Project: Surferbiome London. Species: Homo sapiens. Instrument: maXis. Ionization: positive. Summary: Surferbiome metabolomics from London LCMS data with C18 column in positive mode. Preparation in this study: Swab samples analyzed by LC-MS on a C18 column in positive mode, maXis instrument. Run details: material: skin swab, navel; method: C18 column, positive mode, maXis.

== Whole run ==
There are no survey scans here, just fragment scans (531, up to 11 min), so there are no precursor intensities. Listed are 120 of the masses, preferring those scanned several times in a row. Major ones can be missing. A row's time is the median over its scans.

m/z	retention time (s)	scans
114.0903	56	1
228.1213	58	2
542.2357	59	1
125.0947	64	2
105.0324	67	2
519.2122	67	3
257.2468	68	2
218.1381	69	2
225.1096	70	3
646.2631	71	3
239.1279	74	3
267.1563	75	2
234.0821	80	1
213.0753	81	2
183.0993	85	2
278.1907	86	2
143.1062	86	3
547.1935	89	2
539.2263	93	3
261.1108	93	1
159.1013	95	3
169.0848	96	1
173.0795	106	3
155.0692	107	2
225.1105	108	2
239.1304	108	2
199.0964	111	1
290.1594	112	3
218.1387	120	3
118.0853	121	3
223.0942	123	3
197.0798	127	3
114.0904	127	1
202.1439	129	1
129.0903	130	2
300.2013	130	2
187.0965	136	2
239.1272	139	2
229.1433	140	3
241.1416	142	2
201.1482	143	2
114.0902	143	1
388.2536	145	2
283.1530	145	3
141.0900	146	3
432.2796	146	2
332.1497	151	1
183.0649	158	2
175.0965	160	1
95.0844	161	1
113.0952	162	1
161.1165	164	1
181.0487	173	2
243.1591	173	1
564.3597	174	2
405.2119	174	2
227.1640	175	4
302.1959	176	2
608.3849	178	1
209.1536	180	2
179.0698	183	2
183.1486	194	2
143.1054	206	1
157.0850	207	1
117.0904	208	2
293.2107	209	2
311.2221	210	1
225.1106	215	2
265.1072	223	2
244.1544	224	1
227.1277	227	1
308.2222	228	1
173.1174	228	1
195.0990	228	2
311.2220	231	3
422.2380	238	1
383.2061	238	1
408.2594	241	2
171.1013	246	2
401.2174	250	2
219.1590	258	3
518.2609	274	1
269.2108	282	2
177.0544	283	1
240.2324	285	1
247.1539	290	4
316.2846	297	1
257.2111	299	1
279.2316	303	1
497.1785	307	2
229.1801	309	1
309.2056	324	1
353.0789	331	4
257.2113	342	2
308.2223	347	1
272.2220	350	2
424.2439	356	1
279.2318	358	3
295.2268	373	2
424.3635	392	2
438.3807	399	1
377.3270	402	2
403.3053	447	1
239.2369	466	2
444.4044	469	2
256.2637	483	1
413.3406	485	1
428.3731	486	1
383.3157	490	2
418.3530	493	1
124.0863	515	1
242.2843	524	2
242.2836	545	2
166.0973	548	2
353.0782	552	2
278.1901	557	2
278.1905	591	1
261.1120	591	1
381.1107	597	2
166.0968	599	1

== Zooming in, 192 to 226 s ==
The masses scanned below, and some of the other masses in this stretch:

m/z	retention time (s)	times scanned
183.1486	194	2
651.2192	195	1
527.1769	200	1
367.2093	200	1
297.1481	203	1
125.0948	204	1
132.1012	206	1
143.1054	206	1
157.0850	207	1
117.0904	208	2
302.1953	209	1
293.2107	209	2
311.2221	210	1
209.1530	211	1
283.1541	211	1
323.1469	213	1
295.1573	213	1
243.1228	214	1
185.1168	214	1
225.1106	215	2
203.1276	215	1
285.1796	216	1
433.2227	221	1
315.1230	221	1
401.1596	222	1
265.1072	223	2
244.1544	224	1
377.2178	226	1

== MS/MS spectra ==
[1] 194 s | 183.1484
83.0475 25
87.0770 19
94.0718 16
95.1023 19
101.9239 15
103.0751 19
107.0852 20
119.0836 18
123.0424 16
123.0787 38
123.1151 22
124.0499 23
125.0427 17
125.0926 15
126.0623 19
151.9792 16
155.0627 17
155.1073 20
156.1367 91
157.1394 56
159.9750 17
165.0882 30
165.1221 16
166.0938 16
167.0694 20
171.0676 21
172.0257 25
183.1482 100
Composition C10H19N2O+; not identified further. A better scan would help confirm this. Much of the strong signal is not assigned to this ion.

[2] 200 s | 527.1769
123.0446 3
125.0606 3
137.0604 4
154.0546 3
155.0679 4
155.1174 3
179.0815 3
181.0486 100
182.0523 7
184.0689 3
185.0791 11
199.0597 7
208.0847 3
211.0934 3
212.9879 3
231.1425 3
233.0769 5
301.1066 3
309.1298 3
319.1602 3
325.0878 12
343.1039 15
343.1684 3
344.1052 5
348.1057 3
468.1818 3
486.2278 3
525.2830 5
Likely formula C24H30O13 ([M+H]+, ion C24H31O13+). A better scan would help confirm this. Confidence 0.72.
Ranked candidates for C24H30O13 [M+H]+: COc1cc(C(=O)OCC2OC(Oc3cc(OC)c(OC)c(OC)c3)C(O)C(O)C2O)cc(OC)c1O 15%; not listed 85%
Peaks: 199.0597 C9H11O5+; 185.0791 C9H13O4+; 181.0486 C9H9O4+

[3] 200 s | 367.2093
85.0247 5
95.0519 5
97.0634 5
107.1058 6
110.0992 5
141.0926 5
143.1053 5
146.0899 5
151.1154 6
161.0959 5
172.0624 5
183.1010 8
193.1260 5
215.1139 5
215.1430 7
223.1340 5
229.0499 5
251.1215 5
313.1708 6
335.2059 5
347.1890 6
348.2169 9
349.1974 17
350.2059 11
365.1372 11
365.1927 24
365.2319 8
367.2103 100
Best ion formula, uncertain: C18H32NaO6+.

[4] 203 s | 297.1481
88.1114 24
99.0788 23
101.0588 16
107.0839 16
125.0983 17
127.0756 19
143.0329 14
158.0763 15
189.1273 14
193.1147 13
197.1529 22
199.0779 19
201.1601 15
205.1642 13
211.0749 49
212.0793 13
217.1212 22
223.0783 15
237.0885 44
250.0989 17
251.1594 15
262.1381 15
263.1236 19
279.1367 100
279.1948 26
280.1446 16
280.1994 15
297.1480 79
Best ion formula, uncertain: C19H21O3+. Much of the strong signal is not assigned to this ion.

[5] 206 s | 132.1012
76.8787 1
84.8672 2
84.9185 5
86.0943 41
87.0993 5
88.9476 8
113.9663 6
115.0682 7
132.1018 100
Best ion formula, uncertain: C6H14NO2+. A better scan would help confirm this.

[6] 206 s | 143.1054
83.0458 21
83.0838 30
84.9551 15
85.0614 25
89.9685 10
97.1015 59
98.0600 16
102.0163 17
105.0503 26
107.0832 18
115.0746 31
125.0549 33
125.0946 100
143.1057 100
Precursor loses H2O to 125.0946, C2H4 to 115.0746, 2 H2O to 107.0832, C2H4O2 to 83.0838. Small ions: 98.0600 C5H8NO+, 97.1015 C7H13+.

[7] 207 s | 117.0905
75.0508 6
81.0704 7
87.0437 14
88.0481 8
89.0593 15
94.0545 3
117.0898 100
Likely formula C6H12O2 ([M+H]+, ion C6H13O2+). Confidence 0.92. Likely class: Fatty Acyls. A better scan would help confirm this.
Ranked candidates for C6H12O2 [M+H]+: hexanoate, CCCCCC(=O)O 33%; 4-Methylvaleric acid, CC(C)CCC(=O)O 6%; 2-Methylvaleric Acid, CCCC(C)C(=O)O 4%; 2,2-dimethylbutyric acid, CCC(C)(C)C(=O)O 3%; 2-ethylbutyric acid, CCC(CC)C(=O)O 3%; not listed 51%
Peaks: 117.0898 precursor; 89.0593 C4H9O2+ (loss of C2H4); 87.0437 C4H7O2+ (loss of C2H6); 81.0704 C6H9+ (loss of 2 H2O)

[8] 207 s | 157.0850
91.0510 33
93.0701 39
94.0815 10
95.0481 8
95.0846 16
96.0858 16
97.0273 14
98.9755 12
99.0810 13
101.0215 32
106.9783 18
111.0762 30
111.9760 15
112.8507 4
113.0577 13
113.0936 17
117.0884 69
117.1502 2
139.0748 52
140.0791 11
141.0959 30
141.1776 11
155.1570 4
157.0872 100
Precursor loses H2O to 139.0748, CO2 to 113.0936, C4H8 to 101.0215. Small ions: 99.0810 C6H11O+, 95.0846 C7H11+, 93.0701 C7H9+.

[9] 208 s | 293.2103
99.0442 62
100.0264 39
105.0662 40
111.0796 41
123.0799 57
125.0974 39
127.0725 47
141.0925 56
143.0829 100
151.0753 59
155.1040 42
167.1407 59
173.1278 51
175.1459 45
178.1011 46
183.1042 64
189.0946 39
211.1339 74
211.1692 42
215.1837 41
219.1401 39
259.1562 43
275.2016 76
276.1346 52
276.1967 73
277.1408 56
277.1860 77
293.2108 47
Best ion formula, uncertain: C18H29O3+. A better scan would help confirm this. Much of the strong signal is not assigned to this ion.

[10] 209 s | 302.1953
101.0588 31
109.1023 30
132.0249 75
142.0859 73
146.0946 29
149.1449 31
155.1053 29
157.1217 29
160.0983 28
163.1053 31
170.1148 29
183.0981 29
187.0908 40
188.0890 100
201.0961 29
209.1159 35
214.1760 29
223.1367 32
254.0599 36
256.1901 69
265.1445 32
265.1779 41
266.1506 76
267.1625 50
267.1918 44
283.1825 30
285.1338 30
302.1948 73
Composition C15H28NO5+; not identified further. A better scan would help confirm this.

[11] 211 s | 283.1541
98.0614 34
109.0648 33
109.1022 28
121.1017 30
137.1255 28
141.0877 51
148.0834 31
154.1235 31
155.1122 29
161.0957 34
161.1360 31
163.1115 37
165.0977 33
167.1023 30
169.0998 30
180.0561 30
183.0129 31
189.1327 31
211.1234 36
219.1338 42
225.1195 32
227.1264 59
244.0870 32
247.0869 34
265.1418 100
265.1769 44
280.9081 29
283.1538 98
Likely formula C15H22O5 ([M+H]+, ion C15H23O5+). Much of the strong signal is not assigned to this ion.

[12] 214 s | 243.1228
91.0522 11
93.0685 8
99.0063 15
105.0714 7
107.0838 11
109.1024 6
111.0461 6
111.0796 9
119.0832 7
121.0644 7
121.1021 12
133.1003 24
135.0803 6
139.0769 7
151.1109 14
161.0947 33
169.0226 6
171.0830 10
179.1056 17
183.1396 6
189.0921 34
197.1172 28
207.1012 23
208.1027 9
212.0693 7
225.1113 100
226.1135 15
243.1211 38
Tentatively the lipid FA 12:3;O3 (C12H18O5, [M+H]+). Confidence 0.55.
Peaks: 243.1211 precursor; 225.1113 C12H17O4+ (loss of H2O); 207.1012 C12H15O3+ (loss of 2 H2O); 197.1172 C11H17O3+ (loss of CH2O2); 179.1056 C11H15O2+ (loss of CH2O2 + H2O); 161.0947 C11H13O+; 151.1109 C10H15O+ (loss of C2H4O4); 135.0803 C9H11O+; 133.1003 C10H13+; 121.0644 C8H9O+; 111.0796 C7H11O+; 99.0063 C4H3O3+

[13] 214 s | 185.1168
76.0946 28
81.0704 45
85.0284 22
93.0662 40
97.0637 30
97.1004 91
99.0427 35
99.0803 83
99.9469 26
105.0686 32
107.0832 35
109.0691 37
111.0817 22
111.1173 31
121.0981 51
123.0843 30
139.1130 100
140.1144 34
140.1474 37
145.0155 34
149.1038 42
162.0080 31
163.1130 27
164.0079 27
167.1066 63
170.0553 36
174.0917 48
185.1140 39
Composition C10H17O3+; not identified further.

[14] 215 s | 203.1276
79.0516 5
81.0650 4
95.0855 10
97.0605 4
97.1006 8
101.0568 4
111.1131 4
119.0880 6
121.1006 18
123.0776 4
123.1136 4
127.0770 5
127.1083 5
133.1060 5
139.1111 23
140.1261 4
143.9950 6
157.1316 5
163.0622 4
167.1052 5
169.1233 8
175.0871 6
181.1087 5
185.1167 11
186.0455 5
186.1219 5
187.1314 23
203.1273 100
Composition C10H19O4+; not identified further.

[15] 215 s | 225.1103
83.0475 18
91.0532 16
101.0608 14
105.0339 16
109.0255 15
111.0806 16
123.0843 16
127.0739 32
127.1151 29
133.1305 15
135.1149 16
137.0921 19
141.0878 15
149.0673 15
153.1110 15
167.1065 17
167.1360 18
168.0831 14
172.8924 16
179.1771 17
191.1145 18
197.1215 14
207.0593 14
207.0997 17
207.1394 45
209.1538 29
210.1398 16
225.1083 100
Composition C10H18NaO4+; not identified further. This ion alone may not settle the call.

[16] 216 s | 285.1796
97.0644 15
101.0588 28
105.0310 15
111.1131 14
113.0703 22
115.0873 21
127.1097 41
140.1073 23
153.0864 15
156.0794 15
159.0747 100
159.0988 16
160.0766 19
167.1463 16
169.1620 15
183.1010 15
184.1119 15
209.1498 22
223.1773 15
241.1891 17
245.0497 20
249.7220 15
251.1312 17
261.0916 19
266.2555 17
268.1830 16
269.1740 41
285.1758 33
Precursor loses CO2 to 241.1891. Small ions: 140.1073 C8H14NO+, 113.0703 C5H9N2O+.

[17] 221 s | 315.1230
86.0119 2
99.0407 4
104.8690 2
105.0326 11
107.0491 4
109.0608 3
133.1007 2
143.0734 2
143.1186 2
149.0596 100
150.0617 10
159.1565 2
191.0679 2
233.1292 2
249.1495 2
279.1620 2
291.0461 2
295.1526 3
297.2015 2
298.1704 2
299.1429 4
Likely formula C18H18O5 ([M+H]+, ion C18H19O5+). A better scan would help confirm this. Confidence 0.83.
Ranked candidates for C18H18O5 [M+H]+: Diethylene glycol dibenzoate, O=C(OCCOCCOC(=O)c1ccccc1)c1ccccc1 39%; not listed 61%
Peaks: 149.0596 C9H9O2+; 107.0491 C7H7O+; 105.0326 C7H5O+

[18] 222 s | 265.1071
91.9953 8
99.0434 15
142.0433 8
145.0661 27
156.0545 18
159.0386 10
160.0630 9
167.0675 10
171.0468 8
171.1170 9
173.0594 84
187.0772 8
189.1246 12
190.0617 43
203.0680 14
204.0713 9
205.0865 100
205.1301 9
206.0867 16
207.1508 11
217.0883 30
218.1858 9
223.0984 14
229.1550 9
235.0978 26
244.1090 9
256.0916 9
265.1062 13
Best ion formula, uncertain: C14H17O5+.

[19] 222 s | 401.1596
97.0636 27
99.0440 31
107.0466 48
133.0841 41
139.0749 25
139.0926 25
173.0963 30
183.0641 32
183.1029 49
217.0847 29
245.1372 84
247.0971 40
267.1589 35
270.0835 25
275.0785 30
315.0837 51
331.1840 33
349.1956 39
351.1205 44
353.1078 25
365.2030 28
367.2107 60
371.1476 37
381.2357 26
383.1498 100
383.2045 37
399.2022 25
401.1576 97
Best ion formula, uncertain: C22H25O7+.

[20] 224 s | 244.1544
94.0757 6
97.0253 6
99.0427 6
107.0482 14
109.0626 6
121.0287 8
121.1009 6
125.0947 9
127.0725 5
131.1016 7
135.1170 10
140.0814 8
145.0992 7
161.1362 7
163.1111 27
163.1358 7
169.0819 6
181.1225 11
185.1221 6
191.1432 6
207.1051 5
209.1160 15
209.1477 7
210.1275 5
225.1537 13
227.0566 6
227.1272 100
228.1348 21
Composition C12H22NO4+; not identified further. Confidence 0.98.
Peaks: 227.1272 C12H19O4+ (loss of NH3); 209.1160 C12H17O3+ (loss of H2O + NH3); 181.1225 C11H17O2+ (loss of CH5NO2); 163.1111 C11H15O+; 135.1170 C10H15+; 125.0947 C8H13O+; 121.1009 C9H13+; 121.0287 C7H5O2+; 107.0482 C7H7O+; 99.0427 C5H7O2+

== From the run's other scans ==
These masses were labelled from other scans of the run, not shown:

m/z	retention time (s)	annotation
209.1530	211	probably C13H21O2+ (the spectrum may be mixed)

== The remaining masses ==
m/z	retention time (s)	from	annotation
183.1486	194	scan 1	probably C10H19N2O+ (the spectrum may be mixed)
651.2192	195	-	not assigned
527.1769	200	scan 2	probably C24H30O13 [M+H]+
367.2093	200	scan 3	tentatively C18H32NaO6+
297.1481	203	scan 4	tentatively C19H21O3+ (the spectrum may be mixed)
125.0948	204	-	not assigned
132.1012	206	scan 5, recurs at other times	tentatively C6H14NO2+ (perhaps background, or a peak's tail)
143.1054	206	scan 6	not assigned
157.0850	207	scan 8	not assigned
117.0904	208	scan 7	probably C6H12O2 [M+H]+
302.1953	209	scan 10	probably C15H28NO5+
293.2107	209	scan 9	tentatively C18H29O3+ (the spectrum may be mixed)
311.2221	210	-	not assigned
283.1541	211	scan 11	probably C15H22O5 [M+H]+ (the spectrum may be mixed)
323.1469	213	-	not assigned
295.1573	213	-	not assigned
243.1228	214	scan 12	tentatively FA 12:3;O3, C12H18O5 [M+H]+
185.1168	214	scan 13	probably C10H17O3+
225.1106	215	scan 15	probably C10H18NaO4+
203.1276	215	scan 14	probably C10H19O4+
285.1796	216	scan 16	not assigned
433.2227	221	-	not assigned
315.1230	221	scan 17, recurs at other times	probably C18H18O5 [M+H]+ (perhaps background, or a peak's tail)
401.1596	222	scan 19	tentatively C22H25O7+
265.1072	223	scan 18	tentatively C14H17O5+
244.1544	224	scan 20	C12H22NO4+
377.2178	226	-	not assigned